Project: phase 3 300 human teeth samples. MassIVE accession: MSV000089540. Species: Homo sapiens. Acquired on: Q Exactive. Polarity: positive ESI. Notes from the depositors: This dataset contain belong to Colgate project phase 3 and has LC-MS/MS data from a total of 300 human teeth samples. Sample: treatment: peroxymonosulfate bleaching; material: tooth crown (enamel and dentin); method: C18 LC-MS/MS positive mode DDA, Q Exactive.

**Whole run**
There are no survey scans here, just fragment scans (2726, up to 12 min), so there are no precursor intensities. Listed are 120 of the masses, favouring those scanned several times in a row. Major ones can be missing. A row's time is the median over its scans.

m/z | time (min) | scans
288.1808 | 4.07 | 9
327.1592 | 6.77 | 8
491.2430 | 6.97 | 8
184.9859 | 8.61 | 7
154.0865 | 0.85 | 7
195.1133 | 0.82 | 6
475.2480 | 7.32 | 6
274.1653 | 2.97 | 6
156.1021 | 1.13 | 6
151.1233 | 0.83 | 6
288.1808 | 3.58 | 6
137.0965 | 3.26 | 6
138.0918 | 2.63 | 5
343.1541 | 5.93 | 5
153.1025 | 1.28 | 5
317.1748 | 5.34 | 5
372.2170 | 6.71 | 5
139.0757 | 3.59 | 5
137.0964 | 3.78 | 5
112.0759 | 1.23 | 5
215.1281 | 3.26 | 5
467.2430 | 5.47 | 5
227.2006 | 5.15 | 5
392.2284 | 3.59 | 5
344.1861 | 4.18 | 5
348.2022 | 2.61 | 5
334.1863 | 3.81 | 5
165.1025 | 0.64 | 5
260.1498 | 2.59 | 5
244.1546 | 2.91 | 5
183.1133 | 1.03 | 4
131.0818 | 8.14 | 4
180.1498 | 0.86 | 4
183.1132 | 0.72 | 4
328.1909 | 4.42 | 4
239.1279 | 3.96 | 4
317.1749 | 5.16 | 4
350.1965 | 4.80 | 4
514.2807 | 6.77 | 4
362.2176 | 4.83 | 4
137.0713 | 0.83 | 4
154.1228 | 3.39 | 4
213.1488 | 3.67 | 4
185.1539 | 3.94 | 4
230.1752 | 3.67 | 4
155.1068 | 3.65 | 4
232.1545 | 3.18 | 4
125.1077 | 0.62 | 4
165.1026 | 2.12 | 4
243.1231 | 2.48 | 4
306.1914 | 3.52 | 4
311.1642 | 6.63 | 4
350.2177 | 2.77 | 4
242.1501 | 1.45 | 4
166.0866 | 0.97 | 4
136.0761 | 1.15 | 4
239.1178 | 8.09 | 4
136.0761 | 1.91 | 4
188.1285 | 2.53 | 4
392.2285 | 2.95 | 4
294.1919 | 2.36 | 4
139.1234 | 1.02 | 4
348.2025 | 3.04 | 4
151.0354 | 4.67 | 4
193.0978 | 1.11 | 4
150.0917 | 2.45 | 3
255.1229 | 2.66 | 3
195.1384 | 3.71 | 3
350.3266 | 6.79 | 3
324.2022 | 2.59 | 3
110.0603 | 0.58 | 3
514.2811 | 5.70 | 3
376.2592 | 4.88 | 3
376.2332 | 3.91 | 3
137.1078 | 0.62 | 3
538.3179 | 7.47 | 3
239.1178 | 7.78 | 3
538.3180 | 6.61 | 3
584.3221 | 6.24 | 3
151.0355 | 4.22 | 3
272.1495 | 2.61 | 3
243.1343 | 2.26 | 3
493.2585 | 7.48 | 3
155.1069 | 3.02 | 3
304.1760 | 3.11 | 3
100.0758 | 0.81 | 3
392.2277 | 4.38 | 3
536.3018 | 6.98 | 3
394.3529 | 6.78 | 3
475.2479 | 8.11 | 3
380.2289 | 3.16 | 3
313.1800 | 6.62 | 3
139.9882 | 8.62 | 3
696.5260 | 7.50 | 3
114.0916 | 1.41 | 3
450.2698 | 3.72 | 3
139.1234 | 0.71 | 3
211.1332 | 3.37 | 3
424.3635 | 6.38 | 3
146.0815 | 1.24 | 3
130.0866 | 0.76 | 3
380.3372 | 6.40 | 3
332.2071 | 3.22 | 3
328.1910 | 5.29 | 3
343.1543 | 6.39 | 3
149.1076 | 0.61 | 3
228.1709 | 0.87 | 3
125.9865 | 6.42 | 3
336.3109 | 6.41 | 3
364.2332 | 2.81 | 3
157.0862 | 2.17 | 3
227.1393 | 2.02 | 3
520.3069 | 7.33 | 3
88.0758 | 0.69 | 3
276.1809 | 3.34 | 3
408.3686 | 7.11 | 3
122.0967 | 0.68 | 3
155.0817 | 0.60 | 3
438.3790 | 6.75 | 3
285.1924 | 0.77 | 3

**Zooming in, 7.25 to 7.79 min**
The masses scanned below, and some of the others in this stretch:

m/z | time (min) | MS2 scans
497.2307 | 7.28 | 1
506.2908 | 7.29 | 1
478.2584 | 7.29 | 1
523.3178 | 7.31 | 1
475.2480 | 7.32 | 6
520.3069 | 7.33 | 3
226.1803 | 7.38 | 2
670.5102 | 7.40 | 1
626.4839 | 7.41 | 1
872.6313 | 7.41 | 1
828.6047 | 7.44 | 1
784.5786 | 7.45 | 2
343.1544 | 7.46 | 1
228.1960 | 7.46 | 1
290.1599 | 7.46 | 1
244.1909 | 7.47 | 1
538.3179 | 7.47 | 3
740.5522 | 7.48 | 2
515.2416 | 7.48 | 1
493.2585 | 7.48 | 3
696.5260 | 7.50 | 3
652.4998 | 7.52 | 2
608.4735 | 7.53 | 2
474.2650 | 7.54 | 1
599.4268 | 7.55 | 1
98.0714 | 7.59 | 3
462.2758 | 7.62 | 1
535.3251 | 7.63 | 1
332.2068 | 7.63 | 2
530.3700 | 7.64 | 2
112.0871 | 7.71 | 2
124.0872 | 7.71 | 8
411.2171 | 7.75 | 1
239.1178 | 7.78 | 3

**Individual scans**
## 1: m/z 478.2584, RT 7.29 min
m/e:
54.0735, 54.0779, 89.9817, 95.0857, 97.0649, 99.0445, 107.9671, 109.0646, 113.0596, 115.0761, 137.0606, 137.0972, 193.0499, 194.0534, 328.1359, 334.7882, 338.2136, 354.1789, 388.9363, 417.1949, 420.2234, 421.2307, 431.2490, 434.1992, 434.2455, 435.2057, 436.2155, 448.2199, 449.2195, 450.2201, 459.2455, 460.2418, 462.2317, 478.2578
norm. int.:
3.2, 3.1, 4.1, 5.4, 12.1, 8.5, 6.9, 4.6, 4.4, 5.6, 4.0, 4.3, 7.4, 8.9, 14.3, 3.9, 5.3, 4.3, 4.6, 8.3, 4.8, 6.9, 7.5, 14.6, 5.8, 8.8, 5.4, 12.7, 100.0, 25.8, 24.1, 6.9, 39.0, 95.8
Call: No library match. No confident formula. Low-mass fragments fit 115.0761 C6H11O2+, 99.0445 C5H7O2+, 97.0649 C6H9O+, 95.0857 C7H11+.

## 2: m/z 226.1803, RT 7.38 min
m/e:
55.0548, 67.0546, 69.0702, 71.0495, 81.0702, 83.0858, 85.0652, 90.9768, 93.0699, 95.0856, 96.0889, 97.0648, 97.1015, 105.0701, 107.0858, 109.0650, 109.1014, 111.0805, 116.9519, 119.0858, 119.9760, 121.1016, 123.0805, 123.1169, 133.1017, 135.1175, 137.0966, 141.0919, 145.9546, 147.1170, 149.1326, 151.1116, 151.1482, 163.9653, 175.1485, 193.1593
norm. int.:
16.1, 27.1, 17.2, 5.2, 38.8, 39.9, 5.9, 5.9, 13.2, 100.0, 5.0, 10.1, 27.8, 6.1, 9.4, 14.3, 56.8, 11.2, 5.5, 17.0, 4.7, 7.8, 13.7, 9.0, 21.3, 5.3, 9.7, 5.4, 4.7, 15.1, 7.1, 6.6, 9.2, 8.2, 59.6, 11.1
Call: Ion formula probably C13H24NO2+.
Peaks:
151.1482 = C11H19+ loss of C2H5NO2
151.1116 = C10H15O+ loss of C3H9NO
149.1326 = C11H17+ loss of C2H7NO2
147.1170 = C11H15+
141.0919 = C8H13O2+ loss of C5H11N
137.0966 = C9H13O+ loss of C4H11NO
135.1175 = C10H15+ loss of C3H9NO2
133.1017 = C10H13+
123.1169 = C9H15+
121.1016 = C9H13+
119.0858 = C9H11+
111.0805 = C7H11O+
109.1014 = C8H13+
109.0650 = C7H9O+
107.0858 = C8H11+
105.0701 = C8H9+
97.1015 = C7H13+
97.0648 = C6H9O+
95.0856 = C7H11+
93.0699 = C7H9+
85.0652 = C5H9O+
83.0858 = C6H11+
81.0702 = C6H9+
71.0495 = C4H7O+
69.0702 = C5H9+
67.0546 = C5H7+
55.0548 = C4H7+

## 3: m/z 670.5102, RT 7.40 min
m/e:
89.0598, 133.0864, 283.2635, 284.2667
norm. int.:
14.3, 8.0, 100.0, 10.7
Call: Likely CCCCCCCCCCCCCCCC(=O)OCCOCCOCCOCCOCCOCCOCCOCCOCCO or a close isomer (C34H68O11, [M+NH4]+). Class: Fatty Acyls.
Peaks:
283.2635 = C18H35O2+
133.0864 = C6H13O3+
89.0598 = C4H9O2+

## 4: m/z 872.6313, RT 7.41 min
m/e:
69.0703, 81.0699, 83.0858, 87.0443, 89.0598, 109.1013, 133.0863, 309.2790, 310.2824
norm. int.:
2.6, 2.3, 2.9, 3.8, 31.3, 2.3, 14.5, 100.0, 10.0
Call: Likely formula C44H86O15 ([M+NH4]+, ion C44H90NO15+).
Peaks:
309.2790 = C20H37O2+
133.0863 = C6H13O3+
89.0598 = C4H9O2+
Ranked candidates for C44H86O15 [M+NH4]+:
CCCCCCCCC=CCCCCCCCC(=O)OCCOCCOCCOCCOCCOCCOCCOCCOCCOCCOCCOCCOCCO (in silico): 20%
something else: 80%

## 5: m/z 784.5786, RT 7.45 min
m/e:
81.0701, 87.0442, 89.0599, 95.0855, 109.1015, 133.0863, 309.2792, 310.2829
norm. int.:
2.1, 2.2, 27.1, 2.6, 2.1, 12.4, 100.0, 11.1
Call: Likely formula C40H78O13 ([M+NH4]+, ion C40H82NO13+).
Peaks:
309.2792 = C20H37O2+
133.0863 = C6H13O3+
89.0599 = C4H9O2+
Ranked candidates for C40H78O13 [M+NH4]+:
CCCCCCCCC=CCCCCCCCC(=O)OCCOCCOCCOCCOCCOCCOCCOCCOCCOCCOCCO (in silico): 20%
something else: 80%

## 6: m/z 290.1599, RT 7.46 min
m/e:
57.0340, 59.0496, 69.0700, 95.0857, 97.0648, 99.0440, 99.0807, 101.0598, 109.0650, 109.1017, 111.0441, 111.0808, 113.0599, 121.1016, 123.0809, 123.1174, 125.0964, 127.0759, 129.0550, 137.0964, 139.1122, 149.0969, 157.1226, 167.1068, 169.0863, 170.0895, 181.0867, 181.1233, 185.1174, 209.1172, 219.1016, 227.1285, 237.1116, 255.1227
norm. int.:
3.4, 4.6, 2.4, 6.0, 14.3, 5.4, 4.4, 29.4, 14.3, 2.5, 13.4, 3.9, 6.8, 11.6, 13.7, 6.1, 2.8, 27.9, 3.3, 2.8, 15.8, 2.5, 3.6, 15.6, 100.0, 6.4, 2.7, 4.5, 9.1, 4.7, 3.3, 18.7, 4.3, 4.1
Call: Likely formula C13H20O6 ([M+NH4]+, ion C13H24NO6+).
Peaks:
255.1227 = C13H19O5+ loss of H2O + NH3
227.1285 = C12H19O4+ loss of CH5NO2
209.1172 = C12H17O3+
185.1174 = C10H17O3+
181.1233 = C11H17O2+
169.0863 = C9H13O3+
167.1068 = C10H15O2+
139.1122 = C9H15O+
127.0759 = C7H11O2+
123.1174 = C9H15+
121.1016 = C9H13+
113.0599 = C6H9O2+
111.0441 = C6H7O2+
109.0650 = C7H9O+
101.0598 = C5H9O2+
99.0807 = C6H11O+
99.0440 = C5H7O2+
97.0648 = C6H9O+
95.0857 = C7H11+
59.0496 = C3H7O+
Ranked candidates for C13H20O6 [M+NH4]+:
6,8-dioxotridecanedioic acid, O=C(O)CCCCC(=O)CC(=O)CCCCC(=O)O: 5%
CCC1CC(=O)OC(C)CC(=O)OC(C)CC(=O)O1: 3%
CC(C)(CC(=O)CC(=O)CC(C)(C)C(=O)O)C(=O)O (in silico): 3%
something else: 89%

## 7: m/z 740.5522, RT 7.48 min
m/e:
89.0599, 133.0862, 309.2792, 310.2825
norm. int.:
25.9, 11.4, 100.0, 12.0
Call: Likely formula C38H74O12 ([M+NH4]+, ion C38H78NO12+).
Peaks:
309.2792 = C20H37O2+
133.0862 = C6H13O3+
89.0599 = C4H9O2+
Ranked candidates for C38H74O12 [M+NH4]+:
CCCCCCCCC=CCCCCCCCC(=O)OCCOCCOCCOCCOCCOCCOCCOCCOCCOCCO (in silico): 22%
something else: 78%

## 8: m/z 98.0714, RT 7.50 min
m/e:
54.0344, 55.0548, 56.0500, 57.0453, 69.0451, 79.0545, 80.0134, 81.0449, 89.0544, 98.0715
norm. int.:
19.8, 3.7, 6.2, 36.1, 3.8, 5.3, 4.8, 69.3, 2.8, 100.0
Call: The ion is C4H8N3+.
Peaks:
98.0715 = C4H8N3+ precursor
81.0449 = C4H5N2+ loss of NH3
69.0451 = C3H5N2+ loss of CH3N
57.0453 = C2H5N2+ loss of C2H3N
56.0500 = C3H6N+ loss of CH2N2
54.0344 = C3H4N+ loss of CH4N2

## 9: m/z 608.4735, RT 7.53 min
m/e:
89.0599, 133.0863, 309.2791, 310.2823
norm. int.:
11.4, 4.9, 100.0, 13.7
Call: Likely formula C32H62O9 ([M+NH4]+, ion C32H66NO9+). Class: Fatty Acyls.
Peaks:
309.2791 = C20H37O2+
Ranked candidates for C32H62O9 [M+NH4]+:
CCCCCCCCC=CCCCCCCCC(=O)OCCOCCOCCOCCOCCOCCOCCO (in silico): 21%
something else: 79%

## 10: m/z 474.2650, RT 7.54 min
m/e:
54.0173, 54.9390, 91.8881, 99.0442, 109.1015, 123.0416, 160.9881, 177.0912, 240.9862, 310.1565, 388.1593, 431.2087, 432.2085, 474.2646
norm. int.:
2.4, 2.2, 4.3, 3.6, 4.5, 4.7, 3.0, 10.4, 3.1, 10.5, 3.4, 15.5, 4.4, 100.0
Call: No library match. Candidate ion formulas, none certain: C30H36NO4+, score 0.39. Low-mass fragments fit 109.1015 C8H13+, 99.0442 C5H7O2+.

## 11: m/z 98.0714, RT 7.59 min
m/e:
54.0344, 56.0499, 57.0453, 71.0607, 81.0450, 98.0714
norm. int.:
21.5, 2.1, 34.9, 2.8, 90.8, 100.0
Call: The ion is C4H8N3+.
Peaks:
98.0714 = C4H8N3+ precursor
81.0450 = C4H5N2+ loss of NH3
57.0453 = C2H5N2+ loss of C2H3N
54.0344 = C3H4N+ loss of CH4N2

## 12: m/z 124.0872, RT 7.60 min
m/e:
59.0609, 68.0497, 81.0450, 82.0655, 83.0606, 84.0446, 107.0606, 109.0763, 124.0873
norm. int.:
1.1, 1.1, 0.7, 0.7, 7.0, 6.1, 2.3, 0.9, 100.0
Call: The ion is C6H10N3+.
Peaks:
124.0873 = C6H10N3+ precursor
107.0606 = C6H7N2+ loss of NH3
83.0606 = C4H7N2+ loss of C2H3N
82.0655 = C5H8N+ loss of CH2N2
81.0450 = C4H5N2+ loss of C2H5N
68.0497 = C4H6N+ loss of C2H4N2
59.0609 = C2H7N2+ loss of C4H3N

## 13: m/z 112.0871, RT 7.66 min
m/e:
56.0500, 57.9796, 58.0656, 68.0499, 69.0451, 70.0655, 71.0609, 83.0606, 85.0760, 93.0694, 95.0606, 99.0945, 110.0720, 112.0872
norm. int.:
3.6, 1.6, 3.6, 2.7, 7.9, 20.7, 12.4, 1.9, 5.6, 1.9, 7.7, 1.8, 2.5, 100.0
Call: The ion is C5H10N3+.
Peaks:
112.0872 = C5H10N3+ precursor
95.0606 = C5H7N2+ loss of NH3
85.0760 = C4H9N2+ loss of HCN
83.0606 = C4H7N2+ loss of CH3N
71.0609 = C3H7N2+ loss of C2H3N
70.0655 = C4H8N+ loss of CH2N2
69.0451 = C3H5N2+ loss of C2H5N
68.0499 = C4H6N+ loss of CH4N2
58.0656 = C3H8N+ loss of C2H2N2
56.0500 = C3H6N+ loss of C2H4N2

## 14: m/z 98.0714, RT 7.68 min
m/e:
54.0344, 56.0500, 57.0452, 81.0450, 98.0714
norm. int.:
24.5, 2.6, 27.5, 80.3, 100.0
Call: The ion is C4H8N3+.
Peaks:
98.0714 = C4H8N3+ precursor
81.0450 = C4H5N2+ loss of NH3
57.0452 = C2H5N2+ loss of C2H3N
54.0344 = C3H4N+ loss of CH4N2

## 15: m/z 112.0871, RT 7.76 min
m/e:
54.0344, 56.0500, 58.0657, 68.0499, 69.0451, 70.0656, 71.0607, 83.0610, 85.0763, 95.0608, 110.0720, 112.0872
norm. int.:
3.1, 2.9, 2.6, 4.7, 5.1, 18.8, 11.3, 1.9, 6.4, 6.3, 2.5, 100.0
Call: The ion is C5H10N3+.
Peaks:
112.0872 = C5H10N3+ precursor
95.0608 = C5H7N2+ loss of NH3
85.0763 = C4H9N2+ loss of HCN
83.0610 = C4H7N2+ loss of CH3N
71.0607 = C3H7N2+ loss of C2H3N
70.0656 = C4H8N+ loss of CH2N2
69.0451 = C3H5N2+ loss of C2H5N
68.0499 = C4H6N+ loss of CH4N2
58.0657 = C3H8N+ loss of C2H2N2
56.0500 = C3H6N+ loss of C2H4N2
54.0344 = C3H4N+ loss of C2H6N2

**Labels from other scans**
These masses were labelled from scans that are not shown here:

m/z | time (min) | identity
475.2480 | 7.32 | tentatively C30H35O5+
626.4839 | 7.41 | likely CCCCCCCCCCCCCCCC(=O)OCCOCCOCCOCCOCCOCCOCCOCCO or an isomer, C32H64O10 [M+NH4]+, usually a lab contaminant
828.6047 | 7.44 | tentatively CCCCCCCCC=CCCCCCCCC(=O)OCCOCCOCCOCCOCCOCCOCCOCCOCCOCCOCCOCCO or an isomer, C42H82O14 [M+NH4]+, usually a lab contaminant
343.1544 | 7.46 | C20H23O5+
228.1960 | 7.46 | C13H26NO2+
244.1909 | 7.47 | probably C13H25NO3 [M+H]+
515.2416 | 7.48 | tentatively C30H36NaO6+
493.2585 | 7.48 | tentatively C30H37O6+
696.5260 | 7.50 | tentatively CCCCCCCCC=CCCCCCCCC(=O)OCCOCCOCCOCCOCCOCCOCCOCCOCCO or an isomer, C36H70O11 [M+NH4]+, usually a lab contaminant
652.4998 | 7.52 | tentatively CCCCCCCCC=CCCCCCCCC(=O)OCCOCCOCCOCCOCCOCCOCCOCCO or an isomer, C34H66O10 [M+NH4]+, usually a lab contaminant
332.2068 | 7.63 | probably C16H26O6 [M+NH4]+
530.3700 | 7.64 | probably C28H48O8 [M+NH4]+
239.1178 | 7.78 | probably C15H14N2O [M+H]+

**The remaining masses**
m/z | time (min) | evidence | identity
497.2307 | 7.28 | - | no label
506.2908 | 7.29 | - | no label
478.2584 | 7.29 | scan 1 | no label
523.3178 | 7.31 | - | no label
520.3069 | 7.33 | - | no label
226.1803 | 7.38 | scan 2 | tentatively C13H24NO2+
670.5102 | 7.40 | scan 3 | likely CCCCCCCCCCCCCCCC(=O)OCCOCCOCCOCCOCCOCCOCCOCCOCCO or an isomer, C34H68O11 [M+NH4]+, usually a lab contaminant
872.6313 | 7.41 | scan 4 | probably C44H86O15 [M+NH4]+
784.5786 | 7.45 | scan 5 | probably C40H78O13 [M+NH4]+
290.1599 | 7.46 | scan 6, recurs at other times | probably C13H20O6 [M+NH4]+ (perhaps background, or a peak's tail)
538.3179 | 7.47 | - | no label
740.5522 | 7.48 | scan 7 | probably C38H74O12 [M+NH4]+
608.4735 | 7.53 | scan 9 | probably C32H62O9 [M+NH4]+
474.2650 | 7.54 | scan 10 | no label
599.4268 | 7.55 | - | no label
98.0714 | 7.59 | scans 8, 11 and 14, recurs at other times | C4H8N3+ (perhaps background, or a peak's tail)
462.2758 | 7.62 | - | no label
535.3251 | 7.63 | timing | probably [M+Na]+ of the molecule that gives 530.3700 (C28H48O8)
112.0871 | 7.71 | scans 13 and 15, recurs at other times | C5H10N3+ (perhaps background, or a peak's tail)
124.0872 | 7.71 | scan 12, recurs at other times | C6H10N3+ (perhaps background, or a peak's tail)
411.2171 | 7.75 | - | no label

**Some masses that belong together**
- At 7.64 min, 2 masses probably come from one molecule, C28H48O8: 530.3700 [M+NH4]+ and 535.3251 [M+Na]+.